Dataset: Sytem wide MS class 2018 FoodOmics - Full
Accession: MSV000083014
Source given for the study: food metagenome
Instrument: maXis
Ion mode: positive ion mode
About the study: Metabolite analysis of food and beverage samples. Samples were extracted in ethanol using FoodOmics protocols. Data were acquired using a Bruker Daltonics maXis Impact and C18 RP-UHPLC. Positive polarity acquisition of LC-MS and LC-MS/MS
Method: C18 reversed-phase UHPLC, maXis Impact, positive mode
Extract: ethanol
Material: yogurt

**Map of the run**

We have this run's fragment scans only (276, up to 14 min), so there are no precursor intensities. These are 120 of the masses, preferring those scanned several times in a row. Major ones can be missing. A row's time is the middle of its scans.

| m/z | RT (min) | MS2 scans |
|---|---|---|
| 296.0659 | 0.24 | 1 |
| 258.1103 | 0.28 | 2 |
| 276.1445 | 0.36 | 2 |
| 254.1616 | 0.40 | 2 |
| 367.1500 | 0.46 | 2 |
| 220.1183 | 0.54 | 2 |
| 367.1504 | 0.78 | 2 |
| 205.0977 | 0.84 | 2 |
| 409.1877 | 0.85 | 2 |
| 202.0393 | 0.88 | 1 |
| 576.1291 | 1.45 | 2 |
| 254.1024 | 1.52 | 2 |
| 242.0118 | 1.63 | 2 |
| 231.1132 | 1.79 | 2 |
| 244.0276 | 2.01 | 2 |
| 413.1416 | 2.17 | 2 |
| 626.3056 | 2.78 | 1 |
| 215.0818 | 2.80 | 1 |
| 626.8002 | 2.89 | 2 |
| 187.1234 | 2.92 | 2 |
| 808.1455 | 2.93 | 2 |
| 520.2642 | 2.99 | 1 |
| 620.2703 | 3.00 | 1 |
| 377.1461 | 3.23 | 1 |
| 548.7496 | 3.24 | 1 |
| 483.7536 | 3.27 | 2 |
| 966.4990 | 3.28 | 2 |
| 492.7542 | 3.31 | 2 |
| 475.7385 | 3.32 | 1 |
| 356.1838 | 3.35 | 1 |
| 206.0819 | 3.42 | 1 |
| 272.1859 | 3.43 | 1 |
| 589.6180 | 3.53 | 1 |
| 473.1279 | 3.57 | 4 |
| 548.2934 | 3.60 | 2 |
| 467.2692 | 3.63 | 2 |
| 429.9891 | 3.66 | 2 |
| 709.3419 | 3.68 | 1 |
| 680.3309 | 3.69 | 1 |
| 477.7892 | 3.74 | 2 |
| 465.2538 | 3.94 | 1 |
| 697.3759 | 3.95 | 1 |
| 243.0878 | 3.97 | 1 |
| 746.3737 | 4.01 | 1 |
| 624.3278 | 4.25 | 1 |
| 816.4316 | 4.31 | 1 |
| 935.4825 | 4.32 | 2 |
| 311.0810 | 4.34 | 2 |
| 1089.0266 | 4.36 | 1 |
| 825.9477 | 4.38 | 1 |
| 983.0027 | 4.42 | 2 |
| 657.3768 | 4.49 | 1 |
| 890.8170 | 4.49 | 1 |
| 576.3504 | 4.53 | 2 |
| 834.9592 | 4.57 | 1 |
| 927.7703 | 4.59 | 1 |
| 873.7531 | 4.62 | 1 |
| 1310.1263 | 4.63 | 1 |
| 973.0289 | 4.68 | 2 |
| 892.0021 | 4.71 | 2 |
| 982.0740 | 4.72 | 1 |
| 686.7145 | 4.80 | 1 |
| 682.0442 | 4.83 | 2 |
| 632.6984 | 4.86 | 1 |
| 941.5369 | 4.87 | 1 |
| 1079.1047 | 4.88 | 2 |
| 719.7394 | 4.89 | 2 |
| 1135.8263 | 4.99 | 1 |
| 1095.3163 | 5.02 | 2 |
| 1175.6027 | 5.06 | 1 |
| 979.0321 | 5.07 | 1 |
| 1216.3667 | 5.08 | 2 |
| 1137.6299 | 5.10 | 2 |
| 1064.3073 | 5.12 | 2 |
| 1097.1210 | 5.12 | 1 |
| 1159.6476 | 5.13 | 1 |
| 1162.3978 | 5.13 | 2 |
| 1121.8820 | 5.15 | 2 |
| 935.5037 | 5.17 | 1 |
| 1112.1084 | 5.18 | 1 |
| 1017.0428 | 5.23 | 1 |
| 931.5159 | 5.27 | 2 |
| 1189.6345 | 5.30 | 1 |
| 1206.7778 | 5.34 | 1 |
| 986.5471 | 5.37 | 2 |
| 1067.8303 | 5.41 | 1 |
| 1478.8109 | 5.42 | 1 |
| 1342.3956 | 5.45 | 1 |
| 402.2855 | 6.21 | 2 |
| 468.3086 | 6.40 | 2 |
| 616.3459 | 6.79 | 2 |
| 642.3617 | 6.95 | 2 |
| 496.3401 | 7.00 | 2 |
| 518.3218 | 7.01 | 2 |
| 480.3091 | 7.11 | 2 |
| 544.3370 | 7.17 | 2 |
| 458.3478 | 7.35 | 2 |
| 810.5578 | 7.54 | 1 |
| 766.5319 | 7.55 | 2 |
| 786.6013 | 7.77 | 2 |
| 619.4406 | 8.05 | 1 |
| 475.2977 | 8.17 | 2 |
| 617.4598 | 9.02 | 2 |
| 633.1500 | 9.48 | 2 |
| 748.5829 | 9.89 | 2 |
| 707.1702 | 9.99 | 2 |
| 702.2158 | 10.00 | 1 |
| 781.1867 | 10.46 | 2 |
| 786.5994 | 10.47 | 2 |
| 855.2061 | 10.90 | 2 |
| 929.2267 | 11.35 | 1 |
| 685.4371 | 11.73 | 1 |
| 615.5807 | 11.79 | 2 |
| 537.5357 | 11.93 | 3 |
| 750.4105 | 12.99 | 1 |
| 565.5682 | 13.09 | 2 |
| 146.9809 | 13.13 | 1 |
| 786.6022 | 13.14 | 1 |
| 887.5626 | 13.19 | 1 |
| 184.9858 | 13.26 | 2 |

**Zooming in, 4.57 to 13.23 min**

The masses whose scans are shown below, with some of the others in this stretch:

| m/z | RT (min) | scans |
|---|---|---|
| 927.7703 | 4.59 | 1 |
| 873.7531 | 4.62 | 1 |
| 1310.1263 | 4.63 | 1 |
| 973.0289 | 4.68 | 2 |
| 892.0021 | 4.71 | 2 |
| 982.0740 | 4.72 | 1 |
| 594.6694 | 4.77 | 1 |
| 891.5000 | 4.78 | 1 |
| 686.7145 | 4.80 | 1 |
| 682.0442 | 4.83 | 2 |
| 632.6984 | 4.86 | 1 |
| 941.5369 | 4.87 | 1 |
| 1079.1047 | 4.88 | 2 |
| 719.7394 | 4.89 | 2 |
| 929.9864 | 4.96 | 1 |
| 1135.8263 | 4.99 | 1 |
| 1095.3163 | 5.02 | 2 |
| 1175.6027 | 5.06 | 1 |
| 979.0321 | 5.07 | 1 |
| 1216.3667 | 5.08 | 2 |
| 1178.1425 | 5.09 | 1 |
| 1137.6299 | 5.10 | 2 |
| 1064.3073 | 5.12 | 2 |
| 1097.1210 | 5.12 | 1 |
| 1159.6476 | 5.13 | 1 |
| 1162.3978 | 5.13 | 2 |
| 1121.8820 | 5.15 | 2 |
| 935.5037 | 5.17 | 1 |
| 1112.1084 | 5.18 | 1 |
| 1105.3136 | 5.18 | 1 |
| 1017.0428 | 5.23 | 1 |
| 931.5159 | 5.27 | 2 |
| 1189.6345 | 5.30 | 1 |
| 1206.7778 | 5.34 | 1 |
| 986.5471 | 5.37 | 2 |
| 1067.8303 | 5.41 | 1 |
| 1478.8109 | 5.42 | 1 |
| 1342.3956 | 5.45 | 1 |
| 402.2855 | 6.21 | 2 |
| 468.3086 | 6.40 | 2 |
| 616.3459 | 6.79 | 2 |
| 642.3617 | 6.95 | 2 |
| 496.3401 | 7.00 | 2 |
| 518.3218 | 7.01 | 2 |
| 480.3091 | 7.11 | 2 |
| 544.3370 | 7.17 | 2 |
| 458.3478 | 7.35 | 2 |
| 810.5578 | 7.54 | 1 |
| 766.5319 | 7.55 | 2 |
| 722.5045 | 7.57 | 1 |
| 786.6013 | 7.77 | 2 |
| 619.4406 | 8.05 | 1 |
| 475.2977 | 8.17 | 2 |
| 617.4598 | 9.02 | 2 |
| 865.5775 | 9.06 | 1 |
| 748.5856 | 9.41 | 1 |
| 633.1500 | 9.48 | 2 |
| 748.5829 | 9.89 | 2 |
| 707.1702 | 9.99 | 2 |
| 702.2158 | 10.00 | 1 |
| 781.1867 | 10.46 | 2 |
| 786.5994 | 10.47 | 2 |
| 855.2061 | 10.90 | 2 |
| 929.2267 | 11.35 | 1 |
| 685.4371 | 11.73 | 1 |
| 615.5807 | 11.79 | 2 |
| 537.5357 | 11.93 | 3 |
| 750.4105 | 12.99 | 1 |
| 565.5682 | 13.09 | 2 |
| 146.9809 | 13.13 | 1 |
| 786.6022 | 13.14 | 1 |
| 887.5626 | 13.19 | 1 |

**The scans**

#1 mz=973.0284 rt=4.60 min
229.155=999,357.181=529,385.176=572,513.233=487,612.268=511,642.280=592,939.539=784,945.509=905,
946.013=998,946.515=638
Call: No formula scored well. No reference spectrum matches.

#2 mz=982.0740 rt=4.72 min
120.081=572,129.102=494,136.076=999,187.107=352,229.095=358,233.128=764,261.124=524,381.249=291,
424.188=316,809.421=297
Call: Fragments with one fitting formula: 120.081 C8H10N+. No formula scored well. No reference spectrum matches.

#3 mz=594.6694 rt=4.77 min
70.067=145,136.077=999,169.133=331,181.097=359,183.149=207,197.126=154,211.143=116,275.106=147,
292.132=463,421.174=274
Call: Fragments with one fitting formula: 136.077 C8H10NO+. No formula scored well. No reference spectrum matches.

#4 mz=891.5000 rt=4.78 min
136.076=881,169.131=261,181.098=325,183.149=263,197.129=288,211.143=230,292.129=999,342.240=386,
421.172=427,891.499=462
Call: Fragments with one fitting formula: 136.076 C8H10NO+. No formula scored well. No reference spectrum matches.

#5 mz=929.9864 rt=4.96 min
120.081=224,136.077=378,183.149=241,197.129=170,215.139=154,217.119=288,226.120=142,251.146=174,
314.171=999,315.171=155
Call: Fragments with one fitting formula: 136.077 C8H10NO+, 120.081 C8H10N+. No formula scored well. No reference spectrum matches.

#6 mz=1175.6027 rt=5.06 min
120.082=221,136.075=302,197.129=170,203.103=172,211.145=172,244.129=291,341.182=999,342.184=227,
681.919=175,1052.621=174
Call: Fragments with one fitting formula: 120.082 C8H10N+. No formula scored well. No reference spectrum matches.

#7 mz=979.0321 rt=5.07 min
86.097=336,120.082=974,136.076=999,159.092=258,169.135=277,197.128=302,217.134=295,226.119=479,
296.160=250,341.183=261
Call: Fragments with one fitting formula: 169.135 C9H17N2O+, 159.092 C10H11N2+, 120.082 C8H10N+, 86.097 C5H12N+. No formula scored well. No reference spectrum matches.

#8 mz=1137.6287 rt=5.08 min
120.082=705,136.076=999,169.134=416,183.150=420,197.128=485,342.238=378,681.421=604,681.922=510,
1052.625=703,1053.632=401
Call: Fragments with one fitting formula: 169.134 C9H17N2O+, 136.076 C8H10NO+, 120.082 C8H10N+. No formula scored well. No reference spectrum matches.

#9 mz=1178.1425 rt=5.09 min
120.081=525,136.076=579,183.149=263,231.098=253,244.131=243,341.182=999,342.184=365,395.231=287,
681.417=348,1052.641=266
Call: Fragments with one fitting formula: 136.076 C8H10NO+, 120.081 C8H10N+. No formula scored well. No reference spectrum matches.

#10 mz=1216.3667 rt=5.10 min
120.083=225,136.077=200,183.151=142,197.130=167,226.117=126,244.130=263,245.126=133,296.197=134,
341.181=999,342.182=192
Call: No formula scored well. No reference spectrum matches.

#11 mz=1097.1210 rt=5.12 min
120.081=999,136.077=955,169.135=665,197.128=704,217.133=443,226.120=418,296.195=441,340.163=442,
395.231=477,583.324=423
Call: Fragments with one fitting formula: 169.135 C9H17N2O+, 120.081 C8H10N+. No formula scored well. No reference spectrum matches.

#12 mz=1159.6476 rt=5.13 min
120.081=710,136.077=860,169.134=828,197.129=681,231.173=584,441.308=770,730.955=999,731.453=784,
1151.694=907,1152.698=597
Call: Fragments with one fitting formula: 169.134 C9H17N2O+, 136.077 C8H10NO+, 120.081 C8H10N+. No formula scored well. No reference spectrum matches.

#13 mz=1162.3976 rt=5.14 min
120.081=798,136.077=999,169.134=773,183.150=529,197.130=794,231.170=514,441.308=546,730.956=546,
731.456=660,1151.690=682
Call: Fragments with one fitting formula: 169.134 C9H17N2O+, 136.077 C8H10NO+, 120.081 C8H10N+. No formula scored well. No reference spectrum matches.

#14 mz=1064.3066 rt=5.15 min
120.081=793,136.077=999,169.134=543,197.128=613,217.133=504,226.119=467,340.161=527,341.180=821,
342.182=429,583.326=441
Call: Fragments with one fitting formula: 120.081 C8H10N+. No formula scored well. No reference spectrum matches.

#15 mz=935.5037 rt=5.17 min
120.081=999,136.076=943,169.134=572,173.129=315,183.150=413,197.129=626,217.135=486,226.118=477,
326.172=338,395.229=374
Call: Fragments with one fitting formula: 136.076 C8H10NO+, 120.081 C8H10N+. No formula scored well. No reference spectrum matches.

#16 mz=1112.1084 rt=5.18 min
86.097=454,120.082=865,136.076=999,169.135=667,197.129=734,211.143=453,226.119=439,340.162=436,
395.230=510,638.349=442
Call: Fragments with one fitting formula: 136.076 C8H10NO+, 120.082 C8H10N+. No formula scored well. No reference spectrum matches.

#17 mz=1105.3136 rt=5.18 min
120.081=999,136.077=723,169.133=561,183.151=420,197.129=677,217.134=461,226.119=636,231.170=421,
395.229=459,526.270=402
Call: Fragments with one fitting formula: 120.081 C8H10N+. No formula scored well. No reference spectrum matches.

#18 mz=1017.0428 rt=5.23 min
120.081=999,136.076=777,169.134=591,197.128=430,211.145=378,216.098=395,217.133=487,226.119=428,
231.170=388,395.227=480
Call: Fragments with one fitting formula: 136.076 C8H10NO+, 120.081 C8H10N+. No formula scored well. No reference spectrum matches.

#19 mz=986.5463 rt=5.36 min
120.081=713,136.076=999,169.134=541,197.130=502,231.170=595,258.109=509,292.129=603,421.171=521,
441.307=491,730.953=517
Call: Fragments with one fitting formula: 136.076 C8H10NO+, 120.081 C8H10N+. No formula scored well. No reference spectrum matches.

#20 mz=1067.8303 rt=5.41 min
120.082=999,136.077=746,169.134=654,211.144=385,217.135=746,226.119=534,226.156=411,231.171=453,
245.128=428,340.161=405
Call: No formula scored well. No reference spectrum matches.

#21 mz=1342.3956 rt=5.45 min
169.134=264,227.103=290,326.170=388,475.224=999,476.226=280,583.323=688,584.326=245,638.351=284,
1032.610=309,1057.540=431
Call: Fragments with one fitting formula: 169.134 C9H17N2O+. No formula scored well. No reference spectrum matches.

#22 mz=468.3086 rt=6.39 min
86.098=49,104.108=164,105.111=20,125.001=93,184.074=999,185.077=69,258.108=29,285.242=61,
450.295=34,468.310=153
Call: Lipid: LPC 14:0 (C22H46NO7P, [M+H]+).
Annotated peaks:
  104.108 = C5H14NO+
  125.001 = C2H6O4P+
  184.074 = C5H15NO4P+
  285.242 = C17H33O3+ (C5H14NO4P lost)
  468.310 = C22H47NO7P+ (precursor)

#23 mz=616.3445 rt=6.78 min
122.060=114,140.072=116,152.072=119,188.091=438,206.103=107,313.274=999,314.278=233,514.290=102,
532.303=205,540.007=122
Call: Ion C27H55NO12P+, likely [M+H]+ of C27H54NO12P; structure open.

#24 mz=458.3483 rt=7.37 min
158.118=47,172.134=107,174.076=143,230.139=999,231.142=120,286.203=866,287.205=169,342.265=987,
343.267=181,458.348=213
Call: Candidate ion formulas, none certain: C25H48NO6+, score 0.74. If C25H48NO6+: fragments: 342.265 C19H36NO4+, 286.203 C15H28NO4+, 230.139 C11H20NO4+, 172.134 C9H18NO2+, 158.118 C8H16NO2+. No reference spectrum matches.

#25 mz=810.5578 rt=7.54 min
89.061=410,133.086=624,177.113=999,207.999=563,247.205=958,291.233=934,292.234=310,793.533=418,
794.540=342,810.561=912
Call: Tentatively CCCCCCCCCc1ccc(OCCOCCOCCOCCOCCOCCOCCOCCOCCOCCOCCOCCOCCO)cc1 (C41H76O14, [M+NH4]+). Estimated probability 0.54.
Annotated peaks:
  89.061 = C4H9O2+
  133.086 = C6H13O3+
  177.113 = C8H17O4+
  291.233 = C19H31O2+
  793.533 = C41H77O14+ (NH3 lost)
  810.561 = C41H80NO14+ (precursor)

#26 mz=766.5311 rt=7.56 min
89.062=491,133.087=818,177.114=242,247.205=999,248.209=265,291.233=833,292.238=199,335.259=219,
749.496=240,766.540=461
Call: Ion formula probably C39H76NO13+. This spectrum alone may not be enough to confirm it.

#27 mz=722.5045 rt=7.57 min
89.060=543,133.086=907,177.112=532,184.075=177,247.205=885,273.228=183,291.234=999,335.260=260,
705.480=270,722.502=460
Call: Tentatively CCCCCCCCCc1ccc(OCCOCCOCCOCCOCCOCCOCCOCCOCCOCCOCCO)cc1 or a related isomer (C37H68O12, [M+NH4]+). Estimated probability 0.52.
Chance of each structure for C37H68O12 [M+NH4]+:
  27% CCCCCCCCCc1ccc(OCCOCCOCCOCCOCCOCCOCCOCCOCCOCCOCCO)cc1
  14% CCCCCCC(C)(C)c1ccc(OCCOCCOCCOCCOCCOCCOCCOCCOCCOCCOCCO)cc1
  3% CCC(C)CCC(CC)c1ccc(OCCOCCOCCOCCOCCOCCOCCOCCOCCOCCOCCO)cc1
  56% none of these
Annotated peaks:
  89.060 = C4H9O2+
  133.086 = C6H13O3+
  177.112 = C8H17O4+
  291.234 = C19H31O2+
  335.260 = C21H35O3+
  705.480 = C37H69O12+ (NH3 lost)
  722.502 = C37H72NO12+ (precursor)

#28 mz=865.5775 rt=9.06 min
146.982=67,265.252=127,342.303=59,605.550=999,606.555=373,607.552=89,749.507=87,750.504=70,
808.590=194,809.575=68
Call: Composition C45H86O13P+; not identified further.

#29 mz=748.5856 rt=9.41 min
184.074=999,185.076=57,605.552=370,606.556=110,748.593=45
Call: Ion C41H83NO8P+, likely [M+H]+ of C41H82NO8P; structure open. Estimated probability 0.97. Likely class: Glycerophospholipids.
Annotated peaks:
  184.074 = C5H15NO4P+
  605.552 = C39H73O4+
  748.593 = C41H83NO8P+ (precursor)

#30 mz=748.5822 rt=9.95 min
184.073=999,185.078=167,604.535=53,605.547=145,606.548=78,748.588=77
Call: phosphatidylcholine; PC 33:0; C41H82NO8P; [M+H]+.
Annotated peaks:
  184.073 = C5H15NO4P+
  604.535 = C38H70NO4+
  606.548 = C38H72NO4+
  748.588 = C41H83NO8P+ (precursor)

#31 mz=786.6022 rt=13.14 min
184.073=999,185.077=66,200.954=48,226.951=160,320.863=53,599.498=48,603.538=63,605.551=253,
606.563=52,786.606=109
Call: Composition C44H85NO8P+; not identified further. Estimated probability 0.98. Likely class: Glycerophospholipids.
Annotated peaks:
  603.538 = C39H71O4+ (C5H14NO4P lost)
  605.551 = C39H73O4+ (C5H12NO4P lost)
  786.606 = C44H85NO8P+ (precursor)

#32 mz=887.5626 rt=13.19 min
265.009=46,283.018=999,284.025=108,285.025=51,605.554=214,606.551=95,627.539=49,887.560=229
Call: Composition C45H85NaO13P+; not identified further.

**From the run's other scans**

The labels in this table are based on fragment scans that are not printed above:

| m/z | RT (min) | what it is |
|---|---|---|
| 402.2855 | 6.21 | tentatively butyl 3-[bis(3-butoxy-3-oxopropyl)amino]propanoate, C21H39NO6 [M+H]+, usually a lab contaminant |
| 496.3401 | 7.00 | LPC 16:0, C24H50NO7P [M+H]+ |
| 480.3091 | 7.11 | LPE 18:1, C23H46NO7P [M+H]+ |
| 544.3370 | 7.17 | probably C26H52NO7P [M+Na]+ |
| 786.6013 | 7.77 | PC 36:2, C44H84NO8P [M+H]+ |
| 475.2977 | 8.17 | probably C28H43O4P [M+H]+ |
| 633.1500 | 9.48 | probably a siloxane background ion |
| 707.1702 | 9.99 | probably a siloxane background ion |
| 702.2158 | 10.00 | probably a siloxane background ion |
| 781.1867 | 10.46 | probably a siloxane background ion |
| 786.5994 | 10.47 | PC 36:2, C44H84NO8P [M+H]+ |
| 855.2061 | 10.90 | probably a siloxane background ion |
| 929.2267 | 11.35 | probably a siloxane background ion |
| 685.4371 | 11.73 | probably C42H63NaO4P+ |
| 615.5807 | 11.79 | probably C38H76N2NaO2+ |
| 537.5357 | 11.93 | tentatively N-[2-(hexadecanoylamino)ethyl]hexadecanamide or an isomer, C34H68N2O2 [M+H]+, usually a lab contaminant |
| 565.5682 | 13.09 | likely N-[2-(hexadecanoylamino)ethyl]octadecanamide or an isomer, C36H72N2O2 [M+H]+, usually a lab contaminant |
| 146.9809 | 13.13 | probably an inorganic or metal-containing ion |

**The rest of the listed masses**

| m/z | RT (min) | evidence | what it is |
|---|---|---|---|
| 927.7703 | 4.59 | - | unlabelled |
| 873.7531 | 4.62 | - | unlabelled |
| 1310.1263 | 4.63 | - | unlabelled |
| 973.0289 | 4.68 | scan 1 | unlabelled |
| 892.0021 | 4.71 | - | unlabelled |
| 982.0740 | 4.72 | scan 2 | unlabelled |
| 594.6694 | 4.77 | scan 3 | unlabelled |
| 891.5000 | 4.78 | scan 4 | unlabelled |
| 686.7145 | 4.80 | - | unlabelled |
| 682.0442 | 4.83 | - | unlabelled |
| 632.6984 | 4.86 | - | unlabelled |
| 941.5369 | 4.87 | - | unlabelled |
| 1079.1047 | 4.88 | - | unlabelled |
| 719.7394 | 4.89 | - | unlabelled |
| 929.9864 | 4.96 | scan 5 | unlabelled |
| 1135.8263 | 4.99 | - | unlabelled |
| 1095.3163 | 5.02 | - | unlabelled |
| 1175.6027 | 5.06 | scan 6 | unlabelled |
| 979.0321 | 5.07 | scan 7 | unlabelled |
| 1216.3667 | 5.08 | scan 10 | unlabelled |
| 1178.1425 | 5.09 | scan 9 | unlabelled |
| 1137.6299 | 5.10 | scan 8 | unlabelled |
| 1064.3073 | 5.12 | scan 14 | unlabelled |
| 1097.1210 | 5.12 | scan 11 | unlabelled |
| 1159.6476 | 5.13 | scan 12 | unlabelled |
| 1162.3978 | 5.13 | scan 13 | unlabelled |
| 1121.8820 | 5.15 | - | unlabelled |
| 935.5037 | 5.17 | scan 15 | unlabelled |
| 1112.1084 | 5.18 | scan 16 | unlabelled |
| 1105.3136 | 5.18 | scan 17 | unlabelled |
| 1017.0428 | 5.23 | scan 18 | unlabelled |
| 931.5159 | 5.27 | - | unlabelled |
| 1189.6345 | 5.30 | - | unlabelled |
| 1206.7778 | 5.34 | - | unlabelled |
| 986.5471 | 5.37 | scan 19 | unlabelled |
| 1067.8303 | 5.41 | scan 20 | unlabelled |
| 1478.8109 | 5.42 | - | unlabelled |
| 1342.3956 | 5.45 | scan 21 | unlabelled |
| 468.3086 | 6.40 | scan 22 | LPC 14:0, C22H46NO7P [M+H]+ |
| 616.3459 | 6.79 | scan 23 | probably C27H54NO12P [M+H]+ |
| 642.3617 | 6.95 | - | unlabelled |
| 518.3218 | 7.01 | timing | probably [M+Na]+ of the molecule that gives 496.3401 (LPC 16:0) |
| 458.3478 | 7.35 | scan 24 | unlabelled |
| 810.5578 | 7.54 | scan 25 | tentatively CCCCCCCCCc1ccc(OCCOCCOCCOCCOCCOCCOCCOCCOCCOCCOCCOCCOCCO)cc1, C41H76O14 [M+NH4]+, usually a lab contaminant |
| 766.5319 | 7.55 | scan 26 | tentatively C39H76NO13+ |
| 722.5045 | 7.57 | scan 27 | tentatively CCCCCCCCCc1ccc(OCCOCCOCCOCCOCCOCCOCCOCCOCCOCCOCCO)cc1 or an isomer, C37H68O12 [M+NH4]+, usually a lab contaminant |
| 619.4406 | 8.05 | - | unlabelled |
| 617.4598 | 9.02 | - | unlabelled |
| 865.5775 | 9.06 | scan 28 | probably C45H86O13P+ |
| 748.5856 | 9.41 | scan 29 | probably C41H82NO8P [M+H]+ |
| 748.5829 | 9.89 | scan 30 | PC 33:0, C41H82NO8P [M+H]+ |
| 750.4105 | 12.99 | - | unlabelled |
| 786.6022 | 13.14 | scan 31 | C44H85NO8P+ |
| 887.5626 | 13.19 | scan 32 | probably C45H85NaO13P+ |

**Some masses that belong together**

- At 7.00 min, 2 masses probably come from one molecule, LPC 16:0 (C24H50NO7P): 496.3401 [M+H]+ and 518.3218 [M+Na]+.